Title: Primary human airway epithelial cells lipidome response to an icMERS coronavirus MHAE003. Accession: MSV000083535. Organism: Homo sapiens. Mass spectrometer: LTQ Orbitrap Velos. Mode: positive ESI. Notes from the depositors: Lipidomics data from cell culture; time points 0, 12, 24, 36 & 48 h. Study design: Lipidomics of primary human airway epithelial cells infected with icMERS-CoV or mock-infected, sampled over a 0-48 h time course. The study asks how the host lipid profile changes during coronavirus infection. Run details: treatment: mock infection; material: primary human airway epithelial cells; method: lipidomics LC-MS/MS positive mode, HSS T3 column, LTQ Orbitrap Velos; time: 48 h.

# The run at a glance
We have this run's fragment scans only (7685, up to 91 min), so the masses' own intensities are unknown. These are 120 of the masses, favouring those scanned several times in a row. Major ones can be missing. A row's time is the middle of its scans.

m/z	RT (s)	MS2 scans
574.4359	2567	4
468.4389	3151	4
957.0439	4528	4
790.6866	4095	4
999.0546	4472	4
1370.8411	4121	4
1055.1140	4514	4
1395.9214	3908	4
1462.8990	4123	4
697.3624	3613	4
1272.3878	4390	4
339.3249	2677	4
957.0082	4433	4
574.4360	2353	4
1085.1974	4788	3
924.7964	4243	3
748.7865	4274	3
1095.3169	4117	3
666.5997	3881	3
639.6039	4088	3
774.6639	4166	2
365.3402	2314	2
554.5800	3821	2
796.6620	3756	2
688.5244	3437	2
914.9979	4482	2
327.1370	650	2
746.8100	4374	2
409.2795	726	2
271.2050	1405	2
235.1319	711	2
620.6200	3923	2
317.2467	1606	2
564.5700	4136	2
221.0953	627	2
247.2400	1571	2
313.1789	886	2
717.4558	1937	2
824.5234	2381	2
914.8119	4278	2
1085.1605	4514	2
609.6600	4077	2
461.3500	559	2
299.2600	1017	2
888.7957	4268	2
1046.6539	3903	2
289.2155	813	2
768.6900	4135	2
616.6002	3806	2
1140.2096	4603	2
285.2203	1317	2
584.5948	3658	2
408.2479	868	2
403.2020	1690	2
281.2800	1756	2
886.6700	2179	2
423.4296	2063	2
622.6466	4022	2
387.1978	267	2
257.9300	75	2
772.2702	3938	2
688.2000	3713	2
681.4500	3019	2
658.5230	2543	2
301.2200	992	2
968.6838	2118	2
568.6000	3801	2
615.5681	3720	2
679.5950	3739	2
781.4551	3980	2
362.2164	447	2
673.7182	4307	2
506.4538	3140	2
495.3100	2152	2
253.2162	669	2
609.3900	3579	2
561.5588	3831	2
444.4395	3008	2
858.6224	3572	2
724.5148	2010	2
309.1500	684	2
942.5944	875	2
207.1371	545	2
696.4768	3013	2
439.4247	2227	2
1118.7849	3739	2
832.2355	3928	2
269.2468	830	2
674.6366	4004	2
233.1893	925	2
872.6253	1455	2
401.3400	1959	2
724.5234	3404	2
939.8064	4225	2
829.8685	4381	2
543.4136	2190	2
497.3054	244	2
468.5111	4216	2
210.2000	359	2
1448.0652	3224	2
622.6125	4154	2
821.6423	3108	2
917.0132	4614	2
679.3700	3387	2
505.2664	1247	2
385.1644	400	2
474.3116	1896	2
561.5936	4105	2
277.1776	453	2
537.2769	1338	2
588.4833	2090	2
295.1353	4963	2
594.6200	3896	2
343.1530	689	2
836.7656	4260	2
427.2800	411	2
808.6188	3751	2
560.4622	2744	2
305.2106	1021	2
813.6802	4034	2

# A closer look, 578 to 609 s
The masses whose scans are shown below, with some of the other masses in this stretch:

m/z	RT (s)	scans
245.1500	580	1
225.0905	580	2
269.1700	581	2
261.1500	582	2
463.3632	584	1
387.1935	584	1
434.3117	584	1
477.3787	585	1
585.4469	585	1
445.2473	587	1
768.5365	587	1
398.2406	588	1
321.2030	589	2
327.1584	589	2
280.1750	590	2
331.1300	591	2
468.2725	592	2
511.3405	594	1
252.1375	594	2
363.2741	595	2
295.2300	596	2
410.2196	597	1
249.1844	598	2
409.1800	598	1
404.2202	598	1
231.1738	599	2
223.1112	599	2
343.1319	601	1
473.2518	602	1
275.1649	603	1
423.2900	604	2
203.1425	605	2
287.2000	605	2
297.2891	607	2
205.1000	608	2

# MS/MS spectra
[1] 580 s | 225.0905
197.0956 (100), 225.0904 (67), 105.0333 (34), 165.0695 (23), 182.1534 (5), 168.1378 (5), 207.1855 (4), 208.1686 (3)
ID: Tentatively methyl 2-hydroxy-2,2-diphenylacetate, COC(=O)C(O)(c1ccccc1)c1ccccc1 (C15H14O3, [M+H-H2O]+). Confidence 0.67.
Chance of each structure for C15H14O3 [M+H-H2O]+: methyl 2-hydroxy-2,2-diphenylacetate, COC(=O)C(O)(c1ccccc1)c1ccccc1 (0.67); not listed (0.33)
Annotated peaks: 105.0333 = C7H5O+; 165.0695 = C13H9+ (C2H4O2 lost); 197.0956 = C14H13O+ (CO lost); 225.0904 = precursor

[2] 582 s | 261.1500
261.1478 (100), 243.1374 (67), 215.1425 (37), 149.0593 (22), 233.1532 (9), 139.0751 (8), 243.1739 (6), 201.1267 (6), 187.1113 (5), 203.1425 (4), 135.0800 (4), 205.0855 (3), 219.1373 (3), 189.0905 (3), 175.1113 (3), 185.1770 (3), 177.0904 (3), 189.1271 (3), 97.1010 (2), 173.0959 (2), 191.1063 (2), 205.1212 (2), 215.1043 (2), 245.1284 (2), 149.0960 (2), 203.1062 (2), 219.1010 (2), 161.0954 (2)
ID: Probably not a sample metabolite as such: calcium adduct ion, CaC13H23N3+. Confidence 0.59.

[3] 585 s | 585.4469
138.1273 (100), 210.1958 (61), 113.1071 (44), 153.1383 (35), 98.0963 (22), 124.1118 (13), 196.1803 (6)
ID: Low-mass fragments fit 153.1383 C9H17N2+, 138.1273 C9H16N+, 124.1118 C8H14N+, 113.1071 C6H13N2+, 98.0963 C6H12N+.

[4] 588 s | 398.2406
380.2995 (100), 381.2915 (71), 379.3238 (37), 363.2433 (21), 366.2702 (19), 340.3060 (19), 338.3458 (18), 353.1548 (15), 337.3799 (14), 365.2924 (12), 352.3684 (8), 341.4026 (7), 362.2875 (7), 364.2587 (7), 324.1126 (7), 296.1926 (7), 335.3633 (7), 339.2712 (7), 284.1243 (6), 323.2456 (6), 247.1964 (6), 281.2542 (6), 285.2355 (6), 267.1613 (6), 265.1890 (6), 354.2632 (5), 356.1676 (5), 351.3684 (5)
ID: Ion formula probably C21H33N3NaO3+. Another ion of the same compound would help confirm this. Some main peaks are unassigned, so the spectrum may be mixed.

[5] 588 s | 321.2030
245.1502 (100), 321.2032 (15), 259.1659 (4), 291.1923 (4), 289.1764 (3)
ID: Formula candidates: C17H30NaO4+, score 0.14.

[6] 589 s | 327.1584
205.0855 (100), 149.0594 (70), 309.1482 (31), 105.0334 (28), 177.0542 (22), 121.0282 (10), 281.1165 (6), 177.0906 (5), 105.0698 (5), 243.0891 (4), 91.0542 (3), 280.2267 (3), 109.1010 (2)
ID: Composition C20H23O4+; not identified further. Confidence 1.00.
Annotated peaks: 105.0334 = C7H5O+; 105.0698 = C8H9+; 121.0282 = C7H5O2+; 149.0594 = C9H9O2+; 177.0542 = C10H9O3+; 177.0906 = C11H13O2+; 205.0855 = C12H13O3+; 281.1165 = C18H17O3+ (C2H6O lost); 309.1482 = C20H21O3+ (H2O lost)

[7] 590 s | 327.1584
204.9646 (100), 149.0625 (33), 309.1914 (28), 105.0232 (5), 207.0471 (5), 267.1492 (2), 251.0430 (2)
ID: Composition C20H23O4+; not identified further. This scan alone may not settle the call. Some main peaks are unassigned, so the spectrum may be mixed.

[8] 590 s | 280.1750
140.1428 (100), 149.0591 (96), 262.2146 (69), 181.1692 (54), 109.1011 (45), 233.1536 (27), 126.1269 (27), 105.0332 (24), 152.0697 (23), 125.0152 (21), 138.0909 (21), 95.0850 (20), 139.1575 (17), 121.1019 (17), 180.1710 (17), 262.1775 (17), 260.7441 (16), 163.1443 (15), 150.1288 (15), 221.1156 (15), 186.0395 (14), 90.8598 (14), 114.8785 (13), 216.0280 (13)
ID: Precursor loses C2H8NO4P to 139.1575. Low-mass fragments fit 140.1428 C9H18N+, 126.1269 C8H16N+, 121.1019 C9H13+.

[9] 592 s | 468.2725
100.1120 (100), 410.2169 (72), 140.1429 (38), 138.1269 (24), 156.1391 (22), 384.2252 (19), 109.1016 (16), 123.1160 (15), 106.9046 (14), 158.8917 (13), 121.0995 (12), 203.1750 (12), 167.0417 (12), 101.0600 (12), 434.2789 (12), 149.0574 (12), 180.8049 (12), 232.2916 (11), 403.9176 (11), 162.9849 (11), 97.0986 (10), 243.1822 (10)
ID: Low-mass fragments fit 140.1429 C9H18N+, 138.1269 C9H16N+, 123.1160 C9H15+, 109.1016 C8H13+, 101.0600 C5H9O2+, 100.1120 C6H14N+.

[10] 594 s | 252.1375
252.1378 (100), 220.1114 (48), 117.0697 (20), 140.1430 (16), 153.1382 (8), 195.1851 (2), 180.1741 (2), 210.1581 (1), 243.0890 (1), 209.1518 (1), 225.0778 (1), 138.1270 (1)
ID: Composition C17H18NO+; not identified further. Confidence 1.00.
Annotated peaks: 117.0697 = C9H9+; 220.1114 = C16H14N+ (CH4O lost); 252.1378 = precursor

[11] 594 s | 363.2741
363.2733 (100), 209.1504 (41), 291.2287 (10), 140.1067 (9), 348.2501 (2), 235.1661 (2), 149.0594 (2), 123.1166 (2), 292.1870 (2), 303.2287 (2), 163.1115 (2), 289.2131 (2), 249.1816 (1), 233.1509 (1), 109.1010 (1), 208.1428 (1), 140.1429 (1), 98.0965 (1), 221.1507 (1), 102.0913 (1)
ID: Formula candidates: C20H35N4O2+, score 0.23.

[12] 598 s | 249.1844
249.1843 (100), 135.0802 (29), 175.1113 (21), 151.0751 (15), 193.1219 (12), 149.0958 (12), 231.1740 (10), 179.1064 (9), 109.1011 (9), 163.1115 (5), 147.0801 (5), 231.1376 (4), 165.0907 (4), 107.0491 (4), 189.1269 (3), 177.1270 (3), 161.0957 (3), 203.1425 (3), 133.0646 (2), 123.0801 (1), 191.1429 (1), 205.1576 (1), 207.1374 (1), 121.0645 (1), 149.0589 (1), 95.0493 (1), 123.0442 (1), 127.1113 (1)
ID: Composition C16H25O2+; not identified further. Confidence 1.00.
Annotated peaks: 107.0491 = C7H7O+; 109.1011 = C8H13+; 123.0801 = C8H11O+; 133.0646 = C9H9O+; 135.0802 = C9H11O+; 147.0801 = C10H11O+; 149.0958 = C10H13O+; 151.0751 = C9H11O2+ (C7H14 lost); 161.0957 = C11H13O+ (C5H12O lost); 163.1115 = C11H15O+ (C5H10O lost); 165.0907 = C10H13O2+ (C6H12 lost); 175.1113 = C12H15O+ (C4H10O lost); 177.1270 = C12H17O+ (C4H8O lost); 179.1064 = C11H15O2+ (C5H10 lost); 189.1269 = C13H17O+ (C3H8O lost); 191.1429 = C13H19O+ (C3H6O lost); 193.1219 = C12H17O2+ (C4H8 lost); 203.1425 = C14H19O+ (C2H6O lost); 231.1740 = C16H23O+ (H2O lost); 249.1843 = precursor

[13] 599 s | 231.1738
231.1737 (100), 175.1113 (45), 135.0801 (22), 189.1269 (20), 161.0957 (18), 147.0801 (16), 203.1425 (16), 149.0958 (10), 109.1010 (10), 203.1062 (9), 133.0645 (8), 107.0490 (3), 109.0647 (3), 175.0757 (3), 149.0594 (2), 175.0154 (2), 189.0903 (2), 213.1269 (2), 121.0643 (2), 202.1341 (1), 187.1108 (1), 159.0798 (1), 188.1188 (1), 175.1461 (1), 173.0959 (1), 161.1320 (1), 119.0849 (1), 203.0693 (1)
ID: Composition C16H23O+; not identified further. Confidence 0.99.
Annotated peaks: 107.0490 = C7H7O+; 109.0647 = C7H9O+; 109.1010 = C8H13+; 133.0645 = C9H9O+ (C7H14 lost); 135.0801 = C9H11O+ (C7H12 lost); 147.0801 = C10H11O+ (C6H12 lost); 149.0958 = C10H13O+ (C6H10 lost); 161.0957 = C11H13O+ (C5H10 lost); 175.1113 = C12H15O+ (C4H8 lost); 189.1269 = C13H17O+ (C3H6 lost); 203.1425 = C14H19O+ (C2H4 lost); 231.1737 = precursor

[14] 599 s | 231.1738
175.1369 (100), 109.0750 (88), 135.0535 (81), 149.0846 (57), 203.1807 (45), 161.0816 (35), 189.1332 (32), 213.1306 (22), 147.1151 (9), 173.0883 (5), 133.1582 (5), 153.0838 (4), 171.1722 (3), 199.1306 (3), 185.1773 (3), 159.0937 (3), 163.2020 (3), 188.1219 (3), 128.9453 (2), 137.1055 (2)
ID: Composition C16H23O+; not identified further. This scan alone may not settle the call. Some main peaks are unassigned, so the spectrum may be mixed.

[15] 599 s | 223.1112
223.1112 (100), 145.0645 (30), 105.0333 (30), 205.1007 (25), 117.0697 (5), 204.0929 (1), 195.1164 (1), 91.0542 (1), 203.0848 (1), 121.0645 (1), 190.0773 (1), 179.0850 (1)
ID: Likely formula C16H14O ([M+H]+, ion C16H15O+). Confidence 0.92.
Chance of each structure for C16H14O [M+H]+: Dypnone, CC(=CC(=O)c1ccccc1)c1ccccc1 (0.27); 2-methyl-1,3-diphenylprop-2-en-1-one, CC(=Cc1ccccc1)C(=O)c1ccccc1 (0.04); not listed (0.69)
Annotated peaks: 105.0333 = C7H5O+; 117.0697 = C9H9+; 145.0645 = C10H9O+ (C6H6 lost); 205.1007 = C16H13+ (H2O lost); 223.1112 = precursor

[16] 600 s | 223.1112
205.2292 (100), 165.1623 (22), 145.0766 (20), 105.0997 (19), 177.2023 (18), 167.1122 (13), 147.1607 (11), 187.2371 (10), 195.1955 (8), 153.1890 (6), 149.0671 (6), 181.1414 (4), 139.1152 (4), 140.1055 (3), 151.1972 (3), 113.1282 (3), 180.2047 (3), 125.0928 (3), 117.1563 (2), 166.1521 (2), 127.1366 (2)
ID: Composition C16H15O+; not identified further. This scan alone may not settle the call. Some main peaks are unassigned, so the spectrum may be mixed.

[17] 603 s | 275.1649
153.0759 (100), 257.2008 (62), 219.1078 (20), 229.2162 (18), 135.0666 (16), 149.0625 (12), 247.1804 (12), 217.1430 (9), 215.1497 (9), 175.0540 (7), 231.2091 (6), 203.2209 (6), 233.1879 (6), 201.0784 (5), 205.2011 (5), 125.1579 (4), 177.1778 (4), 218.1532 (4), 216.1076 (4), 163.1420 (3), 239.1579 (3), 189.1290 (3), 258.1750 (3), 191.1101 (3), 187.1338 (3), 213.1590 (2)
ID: Ion formula probably C17H23O3+. This scan alone may not settle the call. Some main peaks are unassigned, so the spectrum may be mixed.

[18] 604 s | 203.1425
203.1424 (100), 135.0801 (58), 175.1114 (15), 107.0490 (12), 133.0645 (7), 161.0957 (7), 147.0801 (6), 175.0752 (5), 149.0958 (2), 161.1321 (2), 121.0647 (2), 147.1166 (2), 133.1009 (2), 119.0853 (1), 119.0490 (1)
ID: Composition C14H19O+; not identified further. Confidence 0.99.
Annotated peaks: 107.0490 = C7H7O+ (C7H12 lost); 133.0645 = C9H9O+ (C5H10 lost); 135.0801 = C9H11O+ (C5H8 lost); 147.0801 = C10H11O+ (C4H8 lost); 161.0957 = C11H13O+ (C3H6 lost); 175.1114 = C12H15O+ (C2H4 lost); 203.1424 = precursor

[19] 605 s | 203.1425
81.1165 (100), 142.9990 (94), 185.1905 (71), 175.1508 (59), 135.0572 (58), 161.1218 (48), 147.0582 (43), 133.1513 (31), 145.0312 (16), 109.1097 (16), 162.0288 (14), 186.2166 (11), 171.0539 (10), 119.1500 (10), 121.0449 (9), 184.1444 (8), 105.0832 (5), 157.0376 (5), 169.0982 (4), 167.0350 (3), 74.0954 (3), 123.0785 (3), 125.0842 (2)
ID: Ion formula probably C14H19O+. This scan alone may not settle the call. Some main peaks are unassigned, so the spectrum may be mixed.

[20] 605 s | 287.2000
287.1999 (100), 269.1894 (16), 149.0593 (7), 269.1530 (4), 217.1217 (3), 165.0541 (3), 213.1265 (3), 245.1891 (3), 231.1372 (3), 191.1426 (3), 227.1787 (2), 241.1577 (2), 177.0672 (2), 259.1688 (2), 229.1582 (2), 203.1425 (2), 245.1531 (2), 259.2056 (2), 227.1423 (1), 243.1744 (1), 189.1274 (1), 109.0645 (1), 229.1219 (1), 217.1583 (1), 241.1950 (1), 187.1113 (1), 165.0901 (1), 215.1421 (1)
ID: Composition C19H27O2+; not identified further. Confidence 1.00.
Annotated peaks: 109.0645 = C7H9O+; 149.0593 = C9H9O2+; 165.0901 = C10H13O2+; 187.1113 = C13H15O+; 189.1274 = C13H17O+ (C6H10O lost); 191.1426 = C13H19O+ (C6H8O lost); 203.1425 = C14H19O+ (C5H8O lost); 213.1265 = C15H17O+ (C4H10O lost); 215.1421 = C15H19O+ (C4H8O lost); 217.1217 = C14H17O2+ (C5H10 lost); 217.1583 = C15H21O+ (C4H6O lost); 227.1423 = C16H19O+ (C3H8O lost); 227.1787 = C17H23+ (C2H4O2 lost); 229.1219 = C15H17O2+ (C4H10 lost); 229.1582 = C16H21O+ (C3H6O lost); 231.1372 = C15H19O2+ (C4H8 lost); 241.1577 = C17H21O+ (C2H6O lost); 241.1950 = C18H25+ (CH2O2 lost); 243.1744 = C17H23O+ (C2H4O lost); 245.1531 = C16H21O2+ (C3H6 lost); 245.1891 = C17H25O+ (C2H2O lost); 259.1688 = C17H23O2+ (C2H4 lost); 259.2056 = C18H27O+ (CO lost); 269.1894 = C19H25O+ (H2O lost); 287.1999 = precursor

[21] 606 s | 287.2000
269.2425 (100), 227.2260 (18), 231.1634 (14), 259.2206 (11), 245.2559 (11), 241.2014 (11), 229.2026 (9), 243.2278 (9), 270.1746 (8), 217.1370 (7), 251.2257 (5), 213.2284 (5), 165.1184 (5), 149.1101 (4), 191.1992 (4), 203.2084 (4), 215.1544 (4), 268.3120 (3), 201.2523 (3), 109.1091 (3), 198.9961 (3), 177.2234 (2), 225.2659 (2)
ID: Composition C19H27O2+; not identified further. This scan alone may not settle the call. Some main peaks are unassigned, so the spectrum may be mixed.

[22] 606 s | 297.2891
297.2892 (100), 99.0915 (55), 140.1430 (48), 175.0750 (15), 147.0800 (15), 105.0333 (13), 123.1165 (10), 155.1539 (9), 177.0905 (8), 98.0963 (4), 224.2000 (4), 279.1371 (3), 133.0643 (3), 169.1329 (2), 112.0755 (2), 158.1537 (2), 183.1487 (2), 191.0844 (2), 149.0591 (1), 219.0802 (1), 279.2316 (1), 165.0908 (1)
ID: Likely formula C18H36N2O ([M+H]+, ion C18H37N2O+). Confidence 0.85.
Chance of each structure for C18H36N2O [M+H]+: N-(2,2,6,6-tetramethylpiperidin-4-yl)nonanamide, CCCCCCCCC(=O)NC1CC(C)(C)NC(C)(C)C1 (0.16); CC1(C)CC(OC2CC(C)(C)NC(C)(C)C2)CC(C)(C)N1 (0.14); CC1(C)CCCC(C)(C)N1N1C(C)(C)CC(O)CC1(C)C (0.10); not listed (0.60)
Annotated peaks: 98.0963 = C6H12N+; 99.0915 = C5H11N2+; 123.1165 = C9H15+; 140.1430 = C9H18N+; 155.1539 = C9H19N2+; 169.1329 = C9H17N2O+; 224.2000 = C14H26NO+ (C4H11N lost); 297.2892 = precursor

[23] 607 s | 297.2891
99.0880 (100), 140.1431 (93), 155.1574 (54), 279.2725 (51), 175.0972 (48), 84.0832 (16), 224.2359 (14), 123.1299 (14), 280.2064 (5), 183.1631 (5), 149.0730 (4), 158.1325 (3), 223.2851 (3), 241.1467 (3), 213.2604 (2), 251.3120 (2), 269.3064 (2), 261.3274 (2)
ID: Likely formula C18H36N2O ([M+H]+, ion C18H37N2O+). Some main peaks are unassigned, so the spectrum may be mixed.

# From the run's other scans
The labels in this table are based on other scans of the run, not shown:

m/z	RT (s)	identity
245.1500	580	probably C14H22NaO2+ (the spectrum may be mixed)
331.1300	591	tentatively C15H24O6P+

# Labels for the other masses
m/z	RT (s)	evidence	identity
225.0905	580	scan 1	tentatively methyl 2-hydroxy-2,2-diphenylacetate, C15H14O3 [M+H-H2O]+
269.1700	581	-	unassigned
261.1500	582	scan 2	probably a calcium adduct ion
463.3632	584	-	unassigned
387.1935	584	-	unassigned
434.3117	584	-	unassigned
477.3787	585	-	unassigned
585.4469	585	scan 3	unassigned
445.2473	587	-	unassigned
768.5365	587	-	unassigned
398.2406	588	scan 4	tentatively C21H33N3NaO3+ (the spectrum may be mixed)
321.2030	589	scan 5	unassigned
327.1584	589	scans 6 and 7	C20H23O4+
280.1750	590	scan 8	unassigned
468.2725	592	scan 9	unassigned
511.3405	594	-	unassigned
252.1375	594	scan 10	C17H18NO+
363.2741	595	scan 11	unassigned
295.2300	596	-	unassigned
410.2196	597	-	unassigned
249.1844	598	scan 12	C16H25O2+
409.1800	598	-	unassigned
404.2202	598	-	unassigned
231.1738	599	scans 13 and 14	C16H23O+
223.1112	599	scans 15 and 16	probably C16H14O [M+H]+
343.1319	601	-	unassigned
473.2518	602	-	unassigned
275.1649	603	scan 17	tentatively C17H23O3+ (the spectrum may be mixed)
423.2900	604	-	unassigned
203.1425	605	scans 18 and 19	C14H19O+
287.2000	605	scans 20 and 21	C19H27O2+
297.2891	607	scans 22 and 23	probably C18H36N2O [M+H]+
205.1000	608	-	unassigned